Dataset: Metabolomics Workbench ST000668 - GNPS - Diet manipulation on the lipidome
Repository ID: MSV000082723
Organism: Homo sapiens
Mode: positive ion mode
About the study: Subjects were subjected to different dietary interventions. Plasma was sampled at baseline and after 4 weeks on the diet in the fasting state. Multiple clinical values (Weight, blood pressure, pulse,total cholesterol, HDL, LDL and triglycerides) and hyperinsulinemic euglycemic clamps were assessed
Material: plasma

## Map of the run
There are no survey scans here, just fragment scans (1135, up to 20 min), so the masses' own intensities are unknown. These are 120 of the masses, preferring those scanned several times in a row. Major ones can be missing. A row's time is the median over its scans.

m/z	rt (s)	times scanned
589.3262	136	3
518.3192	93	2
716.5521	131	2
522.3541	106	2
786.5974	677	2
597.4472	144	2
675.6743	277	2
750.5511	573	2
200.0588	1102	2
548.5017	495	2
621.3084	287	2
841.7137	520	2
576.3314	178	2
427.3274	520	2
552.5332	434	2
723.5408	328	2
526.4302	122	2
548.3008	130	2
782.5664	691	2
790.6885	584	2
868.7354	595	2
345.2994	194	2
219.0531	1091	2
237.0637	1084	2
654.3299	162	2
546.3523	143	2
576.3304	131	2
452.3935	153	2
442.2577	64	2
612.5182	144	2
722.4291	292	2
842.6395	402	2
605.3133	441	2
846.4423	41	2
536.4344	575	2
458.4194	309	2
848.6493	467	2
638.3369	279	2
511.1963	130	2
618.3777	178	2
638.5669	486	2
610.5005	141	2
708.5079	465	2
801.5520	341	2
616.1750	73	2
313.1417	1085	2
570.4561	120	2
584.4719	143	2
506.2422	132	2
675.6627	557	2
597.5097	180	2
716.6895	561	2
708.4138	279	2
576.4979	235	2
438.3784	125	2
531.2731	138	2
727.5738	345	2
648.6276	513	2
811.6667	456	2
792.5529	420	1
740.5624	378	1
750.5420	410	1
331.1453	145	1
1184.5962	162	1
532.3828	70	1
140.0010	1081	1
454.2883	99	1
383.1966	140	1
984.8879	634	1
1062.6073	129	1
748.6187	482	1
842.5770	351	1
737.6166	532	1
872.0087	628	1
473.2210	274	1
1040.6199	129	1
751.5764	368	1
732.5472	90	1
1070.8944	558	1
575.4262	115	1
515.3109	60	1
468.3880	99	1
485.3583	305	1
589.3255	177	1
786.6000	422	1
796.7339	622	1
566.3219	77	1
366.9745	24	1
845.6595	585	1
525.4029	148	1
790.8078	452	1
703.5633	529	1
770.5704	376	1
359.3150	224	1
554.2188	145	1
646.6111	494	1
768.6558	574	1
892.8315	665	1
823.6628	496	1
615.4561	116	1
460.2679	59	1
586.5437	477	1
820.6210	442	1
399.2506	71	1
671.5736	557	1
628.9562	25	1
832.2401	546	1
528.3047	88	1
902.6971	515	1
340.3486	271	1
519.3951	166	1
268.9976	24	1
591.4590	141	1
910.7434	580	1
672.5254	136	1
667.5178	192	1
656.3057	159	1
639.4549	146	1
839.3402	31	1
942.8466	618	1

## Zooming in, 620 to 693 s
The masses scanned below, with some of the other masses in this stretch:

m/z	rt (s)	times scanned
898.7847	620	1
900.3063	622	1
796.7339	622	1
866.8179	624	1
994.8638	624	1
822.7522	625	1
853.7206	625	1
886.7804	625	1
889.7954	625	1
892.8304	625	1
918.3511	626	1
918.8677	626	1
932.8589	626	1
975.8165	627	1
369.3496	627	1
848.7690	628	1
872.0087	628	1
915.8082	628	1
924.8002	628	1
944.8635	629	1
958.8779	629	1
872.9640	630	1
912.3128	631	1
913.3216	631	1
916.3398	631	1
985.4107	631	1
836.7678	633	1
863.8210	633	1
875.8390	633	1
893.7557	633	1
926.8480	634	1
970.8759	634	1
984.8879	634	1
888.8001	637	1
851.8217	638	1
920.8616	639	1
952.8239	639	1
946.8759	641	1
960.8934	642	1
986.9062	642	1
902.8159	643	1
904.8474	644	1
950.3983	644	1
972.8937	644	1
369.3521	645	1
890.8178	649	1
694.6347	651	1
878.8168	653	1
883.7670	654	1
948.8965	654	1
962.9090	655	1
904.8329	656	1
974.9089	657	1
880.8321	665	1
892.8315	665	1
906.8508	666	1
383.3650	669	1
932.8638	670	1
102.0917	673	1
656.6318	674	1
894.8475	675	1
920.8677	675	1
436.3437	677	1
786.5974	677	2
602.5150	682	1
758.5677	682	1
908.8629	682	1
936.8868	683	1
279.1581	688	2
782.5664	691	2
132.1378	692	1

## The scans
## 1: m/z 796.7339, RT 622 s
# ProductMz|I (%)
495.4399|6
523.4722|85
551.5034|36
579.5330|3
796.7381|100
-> Ion C49H98NO6+, likely [M+NH4]+ of C49H94O6; structure open. Confidence 0.97. Likely class: Glycerolipids.
Assigned peaks:
- 495.4399 C31H59O4+
- 523.4722 C33H63O4+
- 551.5034 C35H67O4+
- 796.7381 C49H98NO6+ precursor

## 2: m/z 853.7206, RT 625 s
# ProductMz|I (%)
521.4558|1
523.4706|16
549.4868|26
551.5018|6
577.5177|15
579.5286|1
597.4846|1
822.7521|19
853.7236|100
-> Best ion formula, uncertain: C53H98NaO6+.

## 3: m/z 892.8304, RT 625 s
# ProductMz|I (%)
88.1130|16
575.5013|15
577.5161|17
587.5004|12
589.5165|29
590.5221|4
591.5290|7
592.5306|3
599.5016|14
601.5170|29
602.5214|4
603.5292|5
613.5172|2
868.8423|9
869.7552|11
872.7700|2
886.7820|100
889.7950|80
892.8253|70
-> Best ion formula, uncertain: C56H110NO6+. This scan alone may not settle the call. Some main peaks are unassigned, so the spectrum may be mixed.

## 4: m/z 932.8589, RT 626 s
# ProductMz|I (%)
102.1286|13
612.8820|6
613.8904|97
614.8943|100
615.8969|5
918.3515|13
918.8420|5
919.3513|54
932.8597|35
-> Ion formula C59H114NO6+; adduct and structure open. This scan alone may not settle the call. Some main peaks are unassigned, so the spectrum may be mixed.

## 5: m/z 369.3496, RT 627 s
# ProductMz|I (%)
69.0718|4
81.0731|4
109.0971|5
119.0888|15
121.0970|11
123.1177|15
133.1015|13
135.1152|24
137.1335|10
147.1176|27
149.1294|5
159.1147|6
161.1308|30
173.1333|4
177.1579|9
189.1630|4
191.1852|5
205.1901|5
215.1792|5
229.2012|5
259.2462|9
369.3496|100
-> Ion formula C27H45+; adduct and structure open.

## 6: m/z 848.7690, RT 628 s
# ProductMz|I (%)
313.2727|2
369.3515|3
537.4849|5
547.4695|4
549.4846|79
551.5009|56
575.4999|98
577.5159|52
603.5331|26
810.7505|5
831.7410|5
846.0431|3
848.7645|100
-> [M+NH4]+ of TG 50:2, C53H98O6 (rule-based lipid annotation).
Assigned peaks:
- 537.4849 C34H65O4+
- 549.4846 C35H65O4+
- 551.5009 C35H67O4+
- 575.4999 C37H67O4+
- 577.5159 C37H69O4+
- 603.5331 C39H71O4+
- 810.7505 C50H100NO6+
- 831.7410 C53H99O6+
- 848.7645 C53H102NO6+ precursor

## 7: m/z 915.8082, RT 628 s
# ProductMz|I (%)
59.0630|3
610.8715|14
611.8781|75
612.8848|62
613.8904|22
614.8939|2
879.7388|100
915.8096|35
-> Best ion formula, uncertain: C57H107N2O6+. This ion alone may not settle the call. Some main peaks are unassigned, so the spectrum may be mixed.

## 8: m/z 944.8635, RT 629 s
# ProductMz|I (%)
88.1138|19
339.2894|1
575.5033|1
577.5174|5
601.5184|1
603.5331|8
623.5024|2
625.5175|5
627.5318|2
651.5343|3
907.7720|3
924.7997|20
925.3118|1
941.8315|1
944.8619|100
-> Ion formula C60H114NO6+; adduct and structure open.

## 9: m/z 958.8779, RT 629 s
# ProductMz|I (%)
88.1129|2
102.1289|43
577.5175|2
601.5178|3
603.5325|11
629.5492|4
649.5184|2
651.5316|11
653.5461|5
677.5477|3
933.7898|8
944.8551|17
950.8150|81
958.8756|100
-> Best ion formula, uncertain: C61H116NO6+.

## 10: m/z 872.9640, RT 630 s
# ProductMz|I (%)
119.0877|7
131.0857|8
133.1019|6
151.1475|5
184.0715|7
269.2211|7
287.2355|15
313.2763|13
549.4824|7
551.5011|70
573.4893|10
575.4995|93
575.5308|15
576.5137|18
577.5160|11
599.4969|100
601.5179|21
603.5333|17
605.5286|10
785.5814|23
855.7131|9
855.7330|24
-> By mass alone: 133.1019 C10H13+, 131.0857 C10H11+.

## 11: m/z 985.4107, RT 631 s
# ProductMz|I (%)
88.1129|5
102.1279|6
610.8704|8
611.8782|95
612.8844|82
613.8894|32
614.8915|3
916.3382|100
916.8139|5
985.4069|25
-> By mass alone: 102.1279 C6H16N+, 88.1129 C5H14N+.

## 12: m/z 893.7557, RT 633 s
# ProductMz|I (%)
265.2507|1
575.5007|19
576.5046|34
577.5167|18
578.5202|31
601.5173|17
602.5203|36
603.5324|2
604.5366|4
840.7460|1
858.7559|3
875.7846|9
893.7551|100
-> Best ion formula, uncertain: C56H102NaO6+.

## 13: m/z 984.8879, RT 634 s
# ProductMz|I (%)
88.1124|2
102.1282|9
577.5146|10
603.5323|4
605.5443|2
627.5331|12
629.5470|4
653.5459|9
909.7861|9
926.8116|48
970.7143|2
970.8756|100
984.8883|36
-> Best ion formula, uncertain: C63H118NO6+. This scan alone may not settle the call. Confidence 0.75.
Assigned peaks:
- 577.5146 C37H69O4+
- 603.5323 C39H71O4+
- 627.5331 C41H71O4+
- 926.8116 C59H108NO6+
- 970.8756 C62H116NO6+
- 984.8883 C63H118NO6+ precursor

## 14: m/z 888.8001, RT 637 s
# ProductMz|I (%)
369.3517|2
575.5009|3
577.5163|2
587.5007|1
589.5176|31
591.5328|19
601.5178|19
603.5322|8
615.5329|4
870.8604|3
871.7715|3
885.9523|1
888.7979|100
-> Lipid: TG 53:3 (C56H102O6, [M+NH4]+).
Assigned peaks:
- 369.3517 C27H45+
- 575.5009 C37H67O4+
- 577.5163 C37H69O4+
- 589.5176 C38H69O4+
- 591.5328 C38H71O4+
- 601.5178 C39H69O4+
- 603.5322 C39H71O4+
- 615.5329 C40H71O4+
- 871.7715 C56H103O6+
- 888.7979 C56H106NO6+ precursor

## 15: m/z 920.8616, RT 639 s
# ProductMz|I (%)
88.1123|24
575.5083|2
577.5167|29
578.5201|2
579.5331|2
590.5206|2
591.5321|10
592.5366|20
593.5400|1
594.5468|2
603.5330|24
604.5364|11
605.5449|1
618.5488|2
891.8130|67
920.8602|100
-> Best ion formula, uncertain: C58H114NO6+.

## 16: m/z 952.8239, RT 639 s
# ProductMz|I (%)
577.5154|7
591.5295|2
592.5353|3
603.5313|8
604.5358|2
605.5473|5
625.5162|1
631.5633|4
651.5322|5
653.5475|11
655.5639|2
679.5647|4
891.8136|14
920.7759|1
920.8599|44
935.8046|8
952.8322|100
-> Ion formula C61H110NO6+; adduct and structure open. Confidence 0.99. Likely class: Glycerolipids.
Assigned peaks:
- 577.5154 C37H69O4+
- 603.5313 C39H71O4+
- 605.5473 C39H73O4+
- 631.5633 C41H75O4+
- 651.5322 C43H71O4+
- 653.5475 C43H73O4+
- 679.5647 C45H75O4+
- 891.8136 C60H107O4+
- 935.8046 C61H107O6+
- 952.8322 C61H110NO6+ precursor

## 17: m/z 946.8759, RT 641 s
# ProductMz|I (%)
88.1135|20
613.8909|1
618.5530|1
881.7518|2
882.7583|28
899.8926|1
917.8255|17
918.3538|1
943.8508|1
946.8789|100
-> Best ion formula, uncertain: C60H116NO6+. This scan alone may not settle the call.

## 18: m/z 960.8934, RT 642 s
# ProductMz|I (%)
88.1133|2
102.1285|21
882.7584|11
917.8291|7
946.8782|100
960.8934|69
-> Best ion formula, uncertain: C61H118NO6+. Confidence 0.80.
Assigned peaks:
- 946.8782 C60H116NO6+
- 960.8934 C61H118NO6+ precursor

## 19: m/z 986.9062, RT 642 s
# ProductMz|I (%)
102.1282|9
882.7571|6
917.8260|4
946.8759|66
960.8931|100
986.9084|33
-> Ion formula C63H120NO6+; adduct and structure open. This scan alone may not settle the call. Confidence 0.90.
Assigned peaks:
- 946.8759 C60H116NO6+
- 960.8931 C61H118NO6+
- 986.9084 C63H120NO6+ precursor

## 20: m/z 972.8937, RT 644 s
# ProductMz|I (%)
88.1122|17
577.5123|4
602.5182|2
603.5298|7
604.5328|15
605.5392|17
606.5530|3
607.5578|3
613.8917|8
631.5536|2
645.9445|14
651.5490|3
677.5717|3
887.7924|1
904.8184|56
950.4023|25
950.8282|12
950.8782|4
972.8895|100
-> Best ion formula, uncertain: C62H118NO6+. This scan alone may not settle the call. Confidence 0.77.
Assigned peaks:
- 603.5298 C39H71O4+
- 604.5328 C38H70NO4+
- 605.5392 C38H71NO4+•
- 677.5717 C42H77O6+
- 904.8184 C61H108O4+•
- 972.8895 C62H118NO6+ precursor

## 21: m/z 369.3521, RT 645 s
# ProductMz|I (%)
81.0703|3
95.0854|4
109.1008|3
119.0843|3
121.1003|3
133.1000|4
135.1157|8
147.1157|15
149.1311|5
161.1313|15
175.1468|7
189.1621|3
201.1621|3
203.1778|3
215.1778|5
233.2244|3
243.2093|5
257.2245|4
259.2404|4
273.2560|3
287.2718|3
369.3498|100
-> Ion formula C27H45+; adduct and structure open. Confidence 1.00. Likely class: Steroids and steroid derivatives.
Assigned peaks:
- 81.0703 C6H9+
- 95.0854 C7H11+
- 109.1008 C8H13+
- 119.0843 C9H11+
- 121.1003 C9H13+
- 133.1000 C10H13+
- 135.1157 C10H15+
- 147.1157 C11H15+
- 161.1313 C12H17+
- 175.1468 C13H19+
- 203.1778 C15H23+
- 215.1778 C16H23+
- 243.2093 C18H27+
- 257.2245 C19H29+
- 259.2404 C19H31+
- 273.2560 C20H33+
- 287.2718 C21H35+
- 369.3498 C27H45+ precursor

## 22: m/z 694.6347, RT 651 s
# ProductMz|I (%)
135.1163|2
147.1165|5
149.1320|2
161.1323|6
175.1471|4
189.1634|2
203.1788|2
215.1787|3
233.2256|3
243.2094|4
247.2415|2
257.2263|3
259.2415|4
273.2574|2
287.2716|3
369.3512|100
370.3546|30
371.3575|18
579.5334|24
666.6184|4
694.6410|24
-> By mass alone: 161.1323 C12H17+, 147.1165 C11H15+.

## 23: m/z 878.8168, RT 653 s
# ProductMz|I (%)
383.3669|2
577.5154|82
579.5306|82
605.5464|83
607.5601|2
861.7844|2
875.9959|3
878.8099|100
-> Lipid: TG 52:1 (C55H104O6, [M+NH4]+). Sum composition; the individual chains are not resolved.
Assigned peaks:
- 577.5154 C37H69O4+
- 579.5306 C37H71O4+
- 605.5464 C39H73O4+
- 878.8099 C55H108NO6+ precursor

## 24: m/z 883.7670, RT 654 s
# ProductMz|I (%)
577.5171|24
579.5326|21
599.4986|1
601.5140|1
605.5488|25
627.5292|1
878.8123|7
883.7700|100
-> Elutes with scan 23, and together they fit one molecule, C55H104O6, as [M+NH4]+ there and [M+Na]+ here. That would make the ion C55H104NaO6+.

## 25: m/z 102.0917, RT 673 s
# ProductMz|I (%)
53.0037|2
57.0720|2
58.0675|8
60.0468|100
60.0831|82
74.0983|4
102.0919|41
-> Best ion formula, uncertain: C5H12NO+.

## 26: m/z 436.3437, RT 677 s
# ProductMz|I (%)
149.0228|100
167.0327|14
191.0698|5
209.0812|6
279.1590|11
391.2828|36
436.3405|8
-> Ion C26H46NO4+, likely [M+NH4]+ of C26H42O4; structure open. Confidence 0.81. Likely class: Benzene and substituted derivatives. This scan alone may not settle the call.
Assigned peaks:
- 149.0228 C8H5O3+
- 167.0327 C8H7O4+
- 191.0698 C11H11O3+
- 209.0812 C11H13O4+
- 279.1590 C16H23O4+
- 391.2828 C24H39O4+
- 436.3405 C26H46NO4+ precursor

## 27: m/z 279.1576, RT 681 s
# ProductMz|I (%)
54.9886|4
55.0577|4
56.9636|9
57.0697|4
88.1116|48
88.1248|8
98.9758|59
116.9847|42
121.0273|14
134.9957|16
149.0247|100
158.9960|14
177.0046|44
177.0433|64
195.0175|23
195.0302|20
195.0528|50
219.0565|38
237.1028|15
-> Ion formula C16H23O4+; adduct and structure open. Some main peaks are unassigned, so the spectrum may be mixed.

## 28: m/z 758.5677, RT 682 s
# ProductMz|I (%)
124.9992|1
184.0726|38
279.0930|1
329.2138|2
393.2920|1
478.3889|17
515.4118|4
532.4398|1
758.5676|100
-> Level 3: PC 34:2 | C42H80NO8P | [M+H]+. Sum composition; the individual chains are not resolved.
Assigned peaks:
- 184.0726 C5H15NO4P+
- 478.3889 C29H52NO4+
- 758.5676 C42H81NO8P+ precursor

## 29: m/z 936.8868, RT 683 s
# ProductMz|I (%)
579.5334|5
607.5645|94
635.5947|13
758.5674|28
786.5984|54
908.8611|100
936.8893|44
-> Best ion formula, uncertain: C59H116NO6+. Confidence 0.89. Likely class: Glycerolipids. The selected precursor is its M+2 isotope peak.

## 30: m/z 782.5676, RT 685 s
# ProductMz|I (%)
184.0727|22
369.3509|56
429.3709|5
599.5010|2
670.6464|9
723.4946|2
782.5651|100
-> Ion C44H81NO8P+, likely [M+H]+ of C44H80NO8P; structure open. Confidence 0.74.
Assigned peaks:
- 184.0727 C5H15NO4P+
- 369.3509 C27H45+
- 429.3709 C29H49O2+
- 723.4946 C41H72O8P+
- 782.5651 C44H81NO8P+ precursor

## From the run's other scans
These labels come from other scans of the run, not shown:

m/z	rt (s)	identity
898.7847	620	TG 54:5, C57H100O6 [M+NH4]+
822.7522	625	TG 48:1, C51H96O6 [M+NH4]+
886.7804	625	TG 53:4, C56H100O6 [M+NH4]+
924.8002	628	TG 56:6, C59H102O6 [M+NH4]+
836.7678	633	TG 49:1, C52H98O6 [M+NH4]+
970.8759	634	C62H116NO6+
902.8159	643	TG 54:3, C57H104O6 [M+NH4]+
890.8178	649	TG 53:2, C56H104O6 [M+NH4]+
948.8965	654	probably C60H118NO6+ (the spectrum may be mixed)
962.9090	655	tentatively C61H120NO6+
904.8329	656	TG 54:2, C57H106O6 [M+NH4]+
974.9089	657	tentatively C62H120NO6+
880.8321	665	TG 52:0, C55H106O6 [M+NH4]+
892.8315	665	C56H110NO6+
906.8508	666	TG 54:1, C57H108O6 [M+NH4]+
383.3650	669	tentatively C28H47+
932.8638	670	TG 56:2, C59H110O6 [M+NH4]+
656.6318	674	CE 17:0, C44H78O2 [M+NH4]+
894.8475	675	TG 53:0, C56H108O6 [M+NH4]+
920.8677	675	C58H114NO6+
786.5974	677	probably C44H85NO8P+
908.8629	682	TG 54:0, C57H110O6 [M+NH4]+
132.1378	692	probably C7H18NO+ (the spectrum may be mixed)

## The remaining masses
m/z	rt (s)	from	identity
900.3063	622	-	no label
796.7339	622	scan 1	probably C49H94O6 [M+NH4]+
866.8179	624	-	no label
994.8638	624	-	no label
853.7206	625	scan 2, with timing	probably [M+Na]+ of the molecule that gives 848.7690 (TG 50:2)
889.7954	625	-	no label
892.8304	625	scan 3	tentatively C56H110NO6+ (the spectrum may be mixed)
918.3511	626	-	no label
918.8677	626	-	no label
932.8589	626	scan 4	probably C59H114NO6+ (the spectrum may be mixed)
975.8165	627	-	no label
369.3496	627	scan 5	probably C27H45+
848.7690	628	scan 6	TG 50:2, C53H98O6 [M+NH4]+
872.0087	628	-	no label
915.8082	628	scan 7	tentatively C57H107N2O6+ (the spectrum may be mixed)
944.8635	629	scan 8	probably C60H114NO6+
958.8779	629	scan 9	tentatively C61H116NO6+
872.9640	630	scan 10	no label
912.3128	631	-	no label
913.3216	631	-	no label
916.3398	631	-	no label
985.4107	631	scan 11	no label
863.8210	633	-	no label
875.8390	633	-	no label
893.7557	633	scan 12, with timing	probably [M+Na]+ of the molecule that gives 888.8001 (TG 53:3)
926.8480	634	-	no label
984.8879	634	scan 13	tentatively C63H118NO6+
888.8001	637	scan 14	TG 53:3, C56H102O6 [M+NH4]+
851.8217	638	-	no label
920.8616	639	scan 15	tentatively C58H114NO6+
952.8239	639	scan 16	C61H110NO6+
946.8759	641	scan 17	tentatively C60H116NO6+
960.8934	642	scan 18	tentatively C61H118NO6+
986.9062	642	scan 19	probably C63H120NO6+
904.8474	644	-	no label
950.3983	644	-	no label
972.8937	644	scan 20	tentatively C62H118NO6+
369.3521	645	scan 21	C27H45+
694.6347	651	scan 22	no label
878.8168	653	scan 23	TG 52:1, C55H104O6 [M+NH4]+
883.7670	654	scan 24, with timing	probably [M+Na]+ of the molecule that gives 878.8168 (TG 52:1)
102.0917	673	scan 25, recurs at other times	tentatively C5H12NO+ (perhaps background, or a peak's tail)
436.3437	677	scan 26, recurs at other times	probably C26H42O4 [M+NH4]+ (perhaps background, or a peak's tail)
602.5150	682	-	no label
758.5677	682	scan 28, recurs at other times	PC 34:2, C42H80NO8P [M+H]+ (perhaps background, or a peak's tail)
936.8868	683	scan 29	perhaps an isotope peak of C59H116NO6+
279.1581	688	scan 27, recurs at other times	probably C16H23O4+ (the spectrum may be mixed) (perhaps background, or a peak's tail)
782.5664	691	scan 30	probably C44H80NO8P [M+H]+

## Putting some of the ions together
- At 628 s, 2 masses probably come from one molecule, TG 50:2 (C53H98O6): 848.7690 [M+NH4]+ and 853.7206 [M+Na]+.
- At 637 s, 2 masses probably come from one molecule, TG 53:3 (C56H102O6): 888.8001 [M+NH4]+ and 893.7557 [M+Na]+.
- At 653 s, 2 masses probably come from one molecule, TG 52:1 (C55H104O6): 878.8168 [M+NH4]+ and 883.7670 [M+Na]+.